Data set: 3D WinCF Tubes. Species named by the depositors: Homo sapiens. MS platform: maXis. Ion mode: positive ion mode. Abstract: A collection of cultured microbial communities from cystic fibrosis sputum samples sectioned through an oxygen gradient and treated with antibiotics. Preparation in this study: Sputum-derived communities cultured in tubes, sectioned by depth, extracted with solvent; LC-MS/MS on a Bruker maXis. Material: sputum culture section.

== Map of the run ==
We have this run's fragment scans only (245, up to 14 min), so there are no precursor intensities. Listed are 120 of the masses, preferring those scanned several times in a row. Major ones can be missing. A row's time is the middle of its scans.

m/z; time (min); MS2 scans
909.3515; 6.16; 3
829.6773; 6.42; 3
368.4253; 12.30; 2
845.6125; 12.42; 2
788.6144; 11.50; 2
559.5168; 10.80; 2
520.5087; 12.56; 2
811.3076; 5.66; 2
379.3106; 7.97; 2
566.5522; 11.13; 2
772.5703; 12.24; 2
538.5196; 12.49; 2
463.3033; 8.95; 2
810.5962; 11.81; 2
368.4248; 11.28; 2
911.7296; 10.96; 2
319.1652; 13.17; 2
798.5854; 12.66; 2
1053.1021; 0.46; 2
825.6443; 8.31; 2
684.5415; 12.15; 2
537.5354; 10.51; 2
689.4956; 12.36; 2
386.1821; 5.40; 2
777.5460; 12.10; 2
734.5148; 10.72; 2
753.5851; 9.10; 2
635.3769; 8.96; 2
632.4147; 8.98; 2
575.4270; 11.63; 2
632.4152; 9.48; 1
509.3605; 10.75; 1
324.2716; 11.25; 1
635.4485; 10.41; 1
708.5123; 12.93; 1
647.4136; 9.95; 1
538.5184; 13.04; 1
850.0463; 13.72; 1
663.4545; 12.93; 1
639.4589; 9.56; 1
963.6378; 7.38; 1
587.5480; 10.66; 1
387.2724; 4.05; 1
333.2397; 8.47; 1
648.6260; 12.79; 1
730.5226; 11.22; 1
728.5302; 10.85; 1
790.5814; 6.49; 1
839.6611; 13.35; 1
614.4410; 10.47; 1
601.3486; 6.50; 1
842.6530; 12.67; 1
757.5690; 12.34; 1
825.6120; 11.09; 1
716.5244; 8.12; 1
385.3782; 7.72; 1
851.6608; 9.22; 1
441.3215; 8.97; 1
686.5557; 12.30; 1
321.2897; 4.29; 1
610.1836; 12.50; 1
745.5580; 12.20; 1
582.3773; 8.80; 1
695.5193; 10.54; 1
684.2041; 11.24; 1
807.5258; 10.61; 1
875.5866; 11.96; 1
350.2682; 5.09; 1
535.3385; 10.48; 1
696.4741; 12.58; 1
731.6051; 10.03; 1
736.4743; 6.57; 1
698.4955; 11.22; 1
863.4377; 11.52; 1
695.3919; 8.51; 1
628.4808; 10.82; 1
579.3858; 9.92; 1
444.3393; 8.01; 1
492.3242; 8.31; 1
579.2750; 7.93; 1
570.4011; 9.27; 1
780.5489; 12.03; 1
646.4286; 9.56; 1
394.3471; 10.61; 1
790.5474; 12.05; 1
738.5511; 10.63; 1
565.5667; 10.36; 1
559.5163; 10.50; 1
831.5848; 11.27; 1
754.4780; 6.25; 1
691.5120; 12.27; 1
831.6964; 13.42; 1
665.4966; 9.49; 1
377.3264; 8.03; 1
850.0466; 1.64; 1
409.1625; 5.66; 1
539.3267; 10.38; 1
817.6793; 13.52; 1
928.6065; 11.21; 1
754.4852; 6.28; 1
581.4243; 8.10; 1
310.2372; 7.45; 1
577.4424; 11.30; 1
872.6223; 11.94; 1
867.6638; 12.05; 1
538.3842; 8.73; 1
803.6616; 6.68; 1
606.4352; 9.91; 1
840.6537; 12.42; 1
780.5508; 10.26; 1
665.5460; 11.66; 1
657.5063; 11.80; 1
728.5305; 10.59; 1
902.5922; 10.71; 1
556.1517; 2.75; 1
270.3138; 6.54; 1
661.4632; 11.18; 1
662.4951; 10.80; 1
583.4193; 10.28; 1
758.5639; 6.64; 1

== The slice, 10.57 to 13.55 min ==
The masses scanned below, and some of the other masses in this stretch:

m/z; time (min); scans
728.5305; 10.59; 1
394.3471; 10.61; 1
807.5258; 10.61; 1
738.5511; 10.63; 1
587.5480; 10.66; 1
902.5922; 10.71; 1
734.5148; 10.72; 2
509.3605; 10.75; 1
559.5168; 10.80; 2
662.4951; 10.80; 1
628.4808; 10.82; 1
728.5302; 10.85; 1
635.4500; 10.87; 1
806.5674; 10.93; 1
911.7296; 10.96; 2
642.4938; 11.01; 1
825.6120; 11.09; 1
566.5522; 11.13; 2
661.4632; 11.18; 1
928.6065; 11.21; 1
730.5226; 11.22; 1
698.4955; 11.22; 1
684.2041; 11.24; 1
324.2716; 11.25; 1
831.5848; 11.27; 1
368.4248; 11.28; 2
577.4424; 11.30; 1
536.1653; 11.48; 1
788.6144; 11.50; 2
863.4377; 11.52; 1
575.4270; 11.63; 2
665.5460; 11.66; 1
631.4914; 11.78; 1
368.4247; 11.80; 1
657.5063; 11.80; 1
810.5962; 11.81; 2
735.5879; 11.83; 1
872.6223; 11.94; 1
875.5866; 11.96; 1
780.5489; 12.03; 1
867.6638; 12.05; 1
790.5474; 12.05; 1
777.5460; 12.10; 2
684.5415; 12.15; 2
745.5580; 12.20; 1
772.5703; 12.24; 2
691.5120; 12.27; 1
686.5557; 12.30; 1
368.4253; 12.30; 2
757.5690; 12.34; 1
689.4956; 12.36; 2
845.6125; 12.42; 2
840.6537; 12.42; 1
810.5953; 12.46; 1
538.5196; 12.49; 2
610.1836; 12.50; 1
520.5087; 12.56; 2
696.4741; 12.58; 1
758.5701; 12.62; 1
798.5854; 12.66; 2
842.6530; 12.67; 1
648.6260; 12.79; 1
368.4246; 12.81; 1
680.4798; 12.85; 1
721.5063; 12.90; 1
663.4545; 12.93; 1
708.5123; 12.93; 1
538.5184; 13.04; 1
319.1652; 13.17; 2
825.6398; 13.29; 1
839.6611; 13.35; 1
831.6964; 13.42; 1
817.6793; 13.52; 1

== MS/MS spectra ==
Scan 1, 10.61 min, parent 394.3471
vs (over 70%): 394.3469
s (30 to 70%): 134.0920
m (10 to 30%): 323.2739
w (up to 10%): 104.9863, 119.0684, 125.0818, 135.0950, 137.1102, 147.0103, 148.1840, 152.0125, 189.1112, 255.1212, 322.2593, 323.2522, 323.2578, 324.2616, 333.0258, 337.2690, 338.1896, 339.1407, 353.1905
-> Ion formula C28H44N+; adduct and structure open. This scan alone may not settle the call.

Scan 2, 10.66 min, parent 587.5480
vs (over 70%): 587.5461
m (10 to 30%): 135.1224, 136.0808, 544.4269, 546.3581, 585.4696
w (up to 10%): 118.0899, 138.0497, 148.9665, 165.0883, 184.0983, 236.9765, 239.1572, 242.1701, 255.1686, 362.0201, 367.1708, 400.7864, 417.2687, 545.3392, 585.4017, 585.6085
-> Ion formula probably C36H72N2NaO2+. Another ion of the same compound would help confirm this.

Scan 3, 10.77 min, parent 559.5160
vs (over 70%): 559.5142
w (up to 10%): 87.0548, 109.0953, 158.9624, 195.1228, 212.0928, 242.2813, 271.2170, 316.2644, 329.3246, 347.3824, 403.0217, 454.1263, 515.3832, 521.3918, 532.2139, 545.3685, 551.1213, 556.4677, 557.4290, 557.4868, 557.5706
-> Ion formula probably C34H68N2NaO2+. Another ion of the same compound would help confirm this.

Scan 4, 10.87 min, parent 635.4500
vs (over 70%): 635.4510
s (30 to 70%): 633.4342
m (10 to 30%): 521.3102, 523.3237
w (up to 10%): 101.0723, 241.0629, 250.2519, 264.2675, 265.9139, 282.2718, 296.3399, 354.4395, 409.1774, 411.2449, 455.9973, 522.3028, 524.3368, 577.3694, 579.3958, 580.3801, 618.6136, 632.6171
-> Ion formula probably C35H64NaO8+. Another ion of the same compound would help confirm this.

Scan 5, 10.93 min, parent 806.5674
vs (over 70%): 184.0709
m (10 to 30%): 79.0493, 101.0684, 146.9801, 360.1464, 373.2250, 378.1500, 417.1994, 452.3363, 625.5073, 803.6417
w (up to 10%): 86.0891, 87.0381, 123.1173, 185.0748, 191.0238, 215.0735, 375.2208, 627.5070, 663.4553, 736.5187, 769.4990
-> Probably PC 38:6, C46H80NO8P, as [M+H]+.
Annotated peaks:
- 452.3363 C26H46NO5+
- 123.1173 C9H15+

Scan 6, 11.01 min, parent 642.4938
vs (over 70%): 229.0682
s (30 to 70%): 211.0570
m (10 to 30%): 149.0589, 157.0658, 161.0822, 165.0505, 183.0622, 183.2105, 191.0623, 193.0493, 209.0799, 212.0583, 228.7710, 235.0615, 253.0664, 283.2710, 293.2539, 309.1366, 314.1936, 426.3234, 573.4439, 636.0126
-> Ion formula probably C36H68NO8+. This scan alone may not settle the call.

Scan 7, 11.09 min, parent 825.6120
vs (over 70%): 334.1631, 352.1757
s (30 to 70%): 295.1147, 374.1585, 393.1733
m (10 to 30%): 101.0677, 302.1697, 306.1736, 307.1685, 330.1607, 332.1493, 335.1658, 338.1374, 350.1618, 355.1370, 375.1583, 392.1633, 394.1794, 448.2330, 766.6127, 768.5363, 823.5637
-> Ion formula probably C46H86N2O8P+. Another ion of the same compound would help confirm this.
Annotated peaks:
- 332.1493 C18H22NO5+
- 302.1697 C11H29NO6P+

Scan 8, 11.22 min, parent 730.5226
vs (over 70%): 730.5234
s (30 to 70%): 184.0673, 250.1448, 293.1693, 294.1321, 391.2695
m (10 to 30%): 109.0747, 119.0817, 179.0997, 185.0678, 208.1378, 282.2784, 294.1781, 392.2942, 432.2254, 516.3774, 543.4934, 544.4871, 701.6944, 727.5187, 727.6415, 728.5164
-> Ion formula probably C44H68N5O4+. This scan alone may not settle the call.
Annotated peaks:
- 544.4871 C39H62N+
- 432.2254 C26H30N3O3+
- 392.2942 C27H38NO+
- 391.2695 C21H35N4O3+
- 294.1781 C15H24N3O3+
- 294.1321 C16H16N5O+
- 282.2784 C18H36NO+
- 250.1448 C14H20NO3+
- 119.0817 C4H11N2O2+
- 109.0747 C6H9N2+

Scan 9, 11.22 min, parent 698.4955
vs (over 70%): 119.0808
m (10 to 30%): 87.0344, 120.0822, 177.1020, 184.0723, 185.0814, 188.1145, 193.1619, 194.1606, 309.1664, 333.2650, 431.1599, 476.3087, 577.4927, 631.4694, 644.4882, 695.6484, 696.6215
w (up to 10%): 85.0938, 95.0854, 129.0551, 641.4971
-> Fragments with one fitting formula: 95.0854 C7H11+. No confident formula. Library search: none.

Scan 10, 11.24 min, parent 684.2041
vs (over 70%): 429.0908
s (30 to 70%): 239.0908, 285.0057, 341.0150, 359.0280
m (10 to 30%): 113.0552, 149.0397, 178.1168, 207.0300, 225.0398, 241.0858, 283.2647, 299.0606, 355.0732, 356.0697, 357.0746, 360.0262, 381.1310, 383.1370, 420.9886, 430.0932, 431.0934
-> Reads as siloxane background ion. This scan alone may not settle the call.

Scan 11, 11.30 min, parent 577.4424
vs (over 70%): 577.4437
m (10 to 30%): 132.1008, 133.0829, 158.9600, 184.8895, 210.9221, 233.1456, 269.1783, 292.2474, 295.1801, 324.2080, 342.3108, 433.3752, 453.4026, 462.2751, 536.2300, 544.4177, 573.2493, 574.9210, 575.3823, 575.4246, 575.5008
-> Ion formula probably C35H61O6+. This scan alone may not settle the call. Much of the strong signal is not assigned to this ion.

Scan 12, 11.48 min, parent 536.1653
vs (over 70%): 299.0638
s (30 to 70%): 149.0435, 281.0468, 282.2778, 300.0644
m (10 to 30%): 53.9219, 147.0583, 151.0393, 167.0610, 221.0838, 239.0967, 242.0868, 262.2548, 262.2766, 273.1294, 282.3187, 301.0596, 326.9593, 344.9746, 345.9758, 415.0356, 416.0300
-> Reads as siloxane background ion. This scan alone may not settle the call.

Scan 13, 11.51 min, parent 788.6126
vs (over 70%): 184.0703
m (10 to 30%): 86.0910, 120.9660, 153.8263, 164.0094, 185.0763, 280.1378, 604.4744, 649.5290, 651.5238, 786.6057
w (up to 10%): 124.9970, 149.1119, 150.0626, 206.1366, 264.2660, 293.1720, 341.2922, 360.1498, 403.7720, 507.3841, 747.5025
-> Ion formula probably C44H87NO8P+.

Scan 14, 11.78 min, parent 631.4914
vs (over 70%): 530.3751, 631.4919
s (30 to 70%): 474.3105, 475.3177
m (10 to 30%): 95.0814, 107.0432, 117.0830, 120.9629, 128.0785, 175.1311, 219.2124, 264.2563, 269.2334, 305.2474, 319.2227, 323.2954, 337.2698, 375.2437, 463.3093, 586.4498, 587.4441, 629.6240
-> Ion formula probably C39H67O6+. This scan alone may not settle the call. Much of the strong signal is not assigned to this ion.

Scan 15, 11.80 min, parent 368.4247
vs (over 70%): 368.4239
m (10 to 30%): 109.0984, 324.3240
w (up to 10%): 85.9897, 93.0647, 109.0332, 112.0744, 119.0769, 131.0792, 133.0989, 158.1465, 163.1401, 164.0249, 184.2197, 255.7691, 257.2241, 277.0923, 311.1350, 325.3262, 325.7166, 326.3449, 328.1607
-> Ion formula probably C25H54N+.

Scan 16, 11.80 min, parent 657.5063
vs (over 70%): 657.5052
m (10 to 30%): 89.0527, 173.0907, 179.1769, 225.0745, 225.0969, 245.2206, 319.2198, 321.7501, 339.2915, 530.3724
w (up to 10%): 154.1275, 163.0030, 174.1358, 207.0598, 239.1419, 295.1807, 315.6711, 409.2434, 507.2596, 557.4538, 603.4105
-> Ion formula probably C39H70NaO6+. Another ion of the same compound would help confirm this.

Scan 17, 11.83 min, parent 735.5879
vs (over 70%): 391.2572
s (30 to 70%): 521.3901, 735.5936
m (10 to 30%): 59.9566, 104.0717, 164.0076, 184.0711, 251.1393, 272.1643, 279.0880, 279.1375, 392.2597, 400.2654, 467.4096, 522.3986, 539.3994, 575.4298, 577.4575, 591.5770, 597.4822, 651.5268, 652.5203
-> Fragments with one fitting formula: 104.0717 C4H10NO2+. Candidate ion formulas, none certain: C43H79N2O7+ 0.10. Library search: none.

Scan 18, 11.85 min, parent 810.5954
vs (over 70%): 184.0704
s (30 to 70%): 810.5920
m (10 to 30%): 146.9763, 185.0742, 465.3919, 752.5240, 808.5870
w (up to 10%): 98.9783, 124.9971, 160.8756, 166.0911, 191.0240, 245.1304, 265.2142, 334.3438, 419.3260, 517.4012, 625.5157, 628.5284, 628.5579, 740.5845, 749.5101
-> Ion formula probably C46H85NO8P+.

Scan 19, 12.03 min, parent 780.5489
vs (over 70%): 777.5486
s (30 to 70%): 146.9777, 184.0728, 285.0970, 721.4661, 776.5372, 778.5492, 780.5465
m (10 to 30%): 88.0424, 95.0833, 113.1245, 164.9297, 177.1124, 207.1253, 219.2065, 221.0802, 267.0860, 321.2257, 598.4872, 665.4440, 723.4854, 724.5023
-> Ion formula probably C42H80NNaO8P+. This scan alone may not settle the call.

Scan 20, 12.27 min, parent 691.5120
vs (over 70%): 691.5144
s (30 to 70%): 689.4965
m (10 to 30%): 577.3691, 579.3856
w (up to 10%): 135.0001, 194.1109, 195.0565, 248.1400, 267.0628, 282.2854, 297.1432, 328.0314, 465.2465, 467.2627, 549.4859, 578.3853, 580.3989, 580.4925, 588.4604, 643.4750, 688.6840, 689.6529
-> Ion formula probably C39H72NaO8+. Another ion of the same compound would help confirm this.

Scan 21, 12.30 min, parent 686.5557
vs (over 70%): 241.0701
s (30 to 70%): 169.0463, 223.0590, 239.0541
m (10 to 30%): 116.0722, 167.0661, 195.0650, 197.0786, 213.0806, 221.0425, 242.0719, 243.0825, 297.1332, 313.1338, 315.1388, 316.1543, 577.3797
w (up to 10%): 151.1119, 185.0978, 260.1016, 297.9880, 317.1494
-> Ion formula probably C39H76NO8+.
Annotated peaks:
- 297.1332 C15H21O6+
- 241.0701 C11H13O6+
- 239.0541 C11H11O6+
- 223.0590 C11H11O5+
- 221.0425 C11H9O5+
- 197.0786 C10H13O4+
- 195.0650 C10H11O4+
- 151.1119 C10H15O+

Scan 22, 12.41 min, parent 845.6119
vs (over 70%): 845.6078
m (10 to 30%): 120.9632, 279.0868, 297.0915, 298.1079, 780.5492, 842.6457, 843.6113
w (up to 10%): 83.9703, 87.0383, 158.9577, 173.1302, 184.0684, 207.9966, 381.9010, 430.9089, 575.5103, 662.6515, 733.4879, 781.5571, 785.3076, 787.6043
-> Ion formula probably C48H86NaO10+. Another ion of the same compound would help confirm this.

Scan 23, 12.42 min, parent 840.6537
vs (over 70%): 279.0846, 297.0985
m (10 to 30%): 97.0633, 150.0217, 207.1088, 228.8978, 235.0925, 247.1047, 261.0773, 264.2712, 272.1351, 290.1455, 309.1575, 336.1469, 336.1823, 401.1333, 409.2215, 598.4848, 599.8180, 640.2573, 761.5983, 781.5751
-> Ion formula probably C48H90NO10+. This scan alone may not settle the call.
Annotated peaks:
- 781.5751 C45H81O10+
- 409.2215 C22H33O7+
- 336.1823 C18H26NO5+
- 279.0846 C14H15O6+
- 272.1351 C9H22NO8+
- 97.0633 C6H9O+

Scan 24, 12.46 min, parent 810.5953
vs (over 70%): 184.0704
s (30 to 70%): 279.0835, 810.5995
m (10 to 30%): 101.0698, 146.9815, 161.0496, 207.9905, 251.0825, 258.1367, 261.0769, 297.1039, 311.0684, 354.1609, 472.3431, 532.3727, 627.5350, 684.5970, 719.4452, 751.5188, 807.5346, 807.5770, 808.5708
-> Ion formula probably C46H85NO8P+. This scan alone may not settle the call.

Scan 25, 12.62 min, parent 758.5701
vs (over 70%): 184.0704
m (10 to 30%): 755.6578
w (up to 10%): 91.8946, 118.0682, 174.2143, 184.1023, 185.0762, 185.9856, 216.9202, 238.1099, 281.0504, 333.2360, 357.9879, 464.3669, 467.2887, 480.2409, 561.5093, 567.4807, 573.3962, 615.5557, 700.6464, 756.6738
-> Ion formula probably C42H81NO8P+. This scan alone may not settle the call.

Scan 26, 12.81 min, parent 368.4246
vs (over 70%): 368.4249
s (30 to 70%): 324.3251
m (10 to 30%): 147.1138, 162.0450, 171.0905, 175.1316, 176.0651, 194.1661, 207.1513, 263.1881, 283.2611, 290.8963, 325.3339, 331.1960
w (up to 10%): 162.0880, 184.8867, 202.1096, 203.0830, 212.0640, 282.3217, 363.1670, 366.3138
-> Ion formula probably C25H54N+. Much of the strong signal is not assigned to this ion.

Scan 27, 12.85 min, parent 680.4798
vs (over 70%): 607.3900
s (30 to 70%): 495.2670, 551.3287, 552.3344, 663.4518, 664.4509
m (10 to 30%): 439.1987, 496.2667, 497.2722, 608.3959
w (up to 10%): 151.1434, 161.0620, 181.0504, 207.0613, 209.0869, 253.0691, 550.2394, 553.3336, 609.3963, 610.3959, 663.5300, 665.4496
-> Ion formula probably C42H67NO4P+.
Annotated peaks:
- 664.4509 C41H63NO4P+
- 663.4518 C42H64O4P+
- 610.3959 C37H57NO4P+
- 607.3900 C38H56O4P+
- 551.3287 C34H48O4P+
- 495.2670 C30H40O4P+
- 439.1987 C26H32O4P+

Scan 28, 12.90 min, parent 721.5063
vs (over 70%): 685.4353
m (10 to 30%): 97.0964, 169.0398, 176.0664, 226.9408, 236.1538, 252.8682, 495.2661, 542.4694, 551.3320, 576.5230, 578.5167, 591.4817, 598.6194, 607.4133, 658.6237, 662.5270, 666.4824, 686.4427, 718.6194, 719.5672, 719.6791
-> Ion formula probably C44H70N2O4P+. Another ion of the same compound would help confirm this.

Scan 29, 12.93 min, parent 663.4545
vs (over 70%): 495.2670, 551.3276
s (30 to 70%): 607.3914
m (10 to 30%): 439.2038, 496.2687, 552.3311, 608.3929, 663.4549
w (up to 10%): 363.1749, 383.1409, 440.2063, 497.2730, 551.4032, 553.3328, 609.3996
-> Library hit: Tris(2,4-di-tert-butylphenyl)phosphate; C42H63O4P; [M+H]+; CC(C)(C)c1ccc(OP(=O)(Oc2ccc(C(C)(C)C)cc2C(C)(C)C)Oc2ccc(C(C)(C)C)cc2C(C)(C)C)c(C(C)(C)C)c1.
Annotated peaks:
- 663.4549 precursor
- 609.3996 C38H58O4P+
- 607.3914 C38H56O4P+
- 551.3276 C34H48O4P+
- 495.2670 C30H40O4P+
- 439.2038 C26H32O4P+
- 383.1409 C22H24O4P+

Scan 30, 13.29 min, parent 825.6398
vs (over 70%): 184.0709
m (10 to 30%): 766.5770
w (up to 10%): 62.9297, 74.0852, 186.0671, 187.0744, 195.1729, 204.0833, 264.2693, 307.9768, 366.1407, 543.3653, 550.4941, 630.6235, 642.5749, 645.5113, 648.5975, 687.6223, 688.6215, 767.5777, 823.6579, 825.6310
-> Ion formula probably C47H90N2O7P+.
Annotated peaks:
- 766.5770 C44H81NO7P+
- 688.6215 C44H82NO4+
- 648.5975 C38H83NO4P+
- 550.4941 C31H69NO4P+
- 264.2693 C18H34N+
- 195.1729 C13H23O+
- 187.0744 C12H11O2+

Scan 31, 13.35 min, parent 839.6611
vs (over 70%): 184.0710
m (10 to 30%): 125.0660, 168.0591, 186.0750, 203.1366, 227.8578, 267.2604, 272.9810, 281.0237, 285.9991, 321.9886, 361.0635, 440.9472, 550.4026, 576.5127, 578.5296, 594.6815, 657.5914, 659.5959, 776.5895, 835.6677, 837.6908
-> Ion formula probably C48H92N2O7P+. This scan alone may not settle the call.

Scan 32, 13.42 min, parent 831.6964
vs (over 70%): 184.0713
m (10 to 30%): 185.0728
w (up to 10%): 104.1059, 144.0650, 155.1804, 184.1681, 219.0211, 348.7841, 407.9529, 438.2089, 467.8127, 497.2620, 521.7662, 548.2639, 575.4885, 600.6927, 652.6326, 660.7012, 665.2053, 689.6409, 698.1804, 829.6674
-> Probably SM 42:1;O3, C47H95N2O7P, as [M+H]+.
Annotated peaks:
- 660.7012 C45H90NO+
- 652.6326 C45H82NO+
- 184.1681 C11H22NO+
- 144.0650 C6H10NO3+
- 104.1059 C5H14NO+

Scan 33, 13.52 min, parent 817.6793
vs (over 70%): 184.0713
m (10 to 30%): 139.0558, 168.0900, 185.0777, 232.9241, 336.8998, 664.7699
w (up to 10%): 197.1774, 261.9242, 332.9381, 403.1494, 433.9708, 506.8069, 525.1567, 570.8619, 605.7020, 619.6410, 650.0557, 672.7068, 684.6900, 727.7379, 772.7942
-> Probably PC O-38:2, C46H90NO7P, as [M+NH4]+.
Annotated peaks:
- 619.6410 C42H83O2+

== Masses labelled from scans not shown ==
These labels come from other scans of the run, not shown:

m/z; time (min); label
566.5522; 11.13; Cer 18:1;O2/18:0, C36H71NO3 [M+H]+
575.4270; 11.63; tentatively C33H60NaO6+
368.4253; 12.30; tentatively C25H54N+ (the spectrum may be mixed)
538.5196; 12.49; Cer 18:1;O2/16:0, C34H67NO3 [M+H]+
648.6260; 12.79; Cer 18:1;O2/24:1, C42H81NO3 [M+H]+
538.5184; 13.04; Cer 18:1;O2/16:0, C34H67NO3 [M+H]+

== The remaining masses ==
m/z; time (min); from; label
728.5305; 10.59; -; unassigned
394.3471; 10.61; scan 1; probably C28H44N+
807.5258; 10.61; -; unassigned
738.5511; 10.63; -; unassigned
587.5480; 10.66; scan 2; tentatively C36H72N2NaO2+
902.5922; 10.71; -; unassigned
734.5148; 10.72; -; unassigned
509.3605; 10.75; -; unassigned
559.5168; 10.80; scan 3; tentatively C34H68N2NaO2+
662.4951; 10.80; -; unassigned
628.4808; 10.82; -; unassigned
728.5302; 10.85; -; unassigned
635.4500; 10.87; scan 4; tentatively C35H64NaO8+
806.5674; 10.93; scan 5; likely PC 38:6, C46H80NO8P [M+H]+
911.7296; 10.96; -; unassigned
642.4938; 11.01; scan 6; tentatively C36H68NO8+
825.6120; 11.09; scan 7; tentatively C46H86N2O8P+
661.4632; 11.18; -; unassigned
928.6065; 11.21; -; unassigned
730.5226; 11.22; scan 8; tentatively C44H68N5O4+
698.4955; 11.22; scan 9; unassigned
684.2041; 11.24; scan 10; probably a siloxane background ion
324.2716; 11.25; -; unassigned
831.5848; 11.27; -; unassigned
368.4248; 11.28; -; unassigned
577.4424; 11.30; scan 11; tentatively C35H61O6+ (the spectrum may be mixed)
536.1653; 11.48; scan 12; probably a siloxane background ion
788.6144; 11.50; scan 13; tentatively C44H87NO8P+
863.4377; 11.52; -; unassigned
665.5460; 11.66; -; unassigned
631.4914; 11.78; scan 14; tentatively C39H67O6+ (the spectrum may be mixed)
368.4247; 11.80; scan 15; tentatively C25H54N+
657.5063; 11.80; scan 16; tentatively C39H70NaO6+
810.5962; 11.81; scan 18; tentatively C46H85NO8P+
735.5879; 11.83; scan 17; unassigned
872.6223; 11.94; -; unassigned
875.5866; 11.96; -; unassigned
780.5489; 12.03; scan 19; tentatively C42H80NNaO8P+
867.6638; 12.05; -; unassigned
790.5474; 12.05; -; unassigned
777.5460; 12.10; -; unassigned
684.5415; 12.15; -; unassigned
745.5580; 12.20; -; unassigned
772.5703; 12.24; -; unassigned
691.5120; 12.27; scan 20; tentatively C39H72NaO8+
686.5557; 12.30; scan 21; tentatively C39H76NO8+
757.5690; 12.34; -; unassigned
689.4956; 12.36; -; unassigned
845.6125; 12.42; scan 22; tentatively C48H86NaO10+
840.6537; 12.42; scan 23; tentatively C48H90NO10+
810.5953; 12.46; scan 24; tentatively C46H85NO8P+
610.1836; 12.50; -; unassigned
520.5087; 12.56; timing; probably [M+H-H2O]+ of the molecule that gives 538.5196 (Cer 18:1;O2/16:0)
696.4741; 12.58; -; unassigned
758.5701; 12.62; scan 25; tentatively C42H81NO8P+
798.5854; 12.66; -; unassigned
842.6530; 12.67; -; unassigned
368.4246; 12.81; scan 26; tentatively C25H54N+ (the spectrum may be mixed)
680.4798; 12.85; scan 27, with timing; probably [M+NH4]+ of the molecule that gives 663.4545 (putatively Tris(2,4-di-tert-butylphenyl)phosphate), usually a lab contaminant
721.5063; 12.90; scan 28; tentatively C44H70N2O4P+
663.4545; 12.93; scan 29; putatively Tris(2,4-di-tert-butylphenyl)phosphate, C42H63O4P [M+H]+, usually a lab contaminant
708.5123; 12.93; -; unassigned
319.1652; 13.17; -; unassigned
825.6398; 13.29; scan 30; tentatively C47H90N2O7P+
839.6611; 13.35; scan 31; tentatively C48H92N2O7P+
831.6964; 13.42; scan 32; likely SM 42:1;O3, C47H95N2O7P [M+H]+
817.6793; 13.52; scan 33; likely PC O-38:2, C46H90NO7P [M+NH4]+

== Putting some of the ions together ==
- At 12.49 min, 2 masses probably come from one molecule, Cer 18:1;O2/16:0 (C34H67NO3): 538.5196 [M+H]+ and 520.5087 [M+H-H2O]+.
- At 12.93 min, 2 masses probably come from one molecule, putatively Tris(2,4-di-tert-butylphenyl)phosphate (C42H63O4P), usually a lab contaminant: 663.4545 [M+H]+ and 680.4798 [M+NH4]+.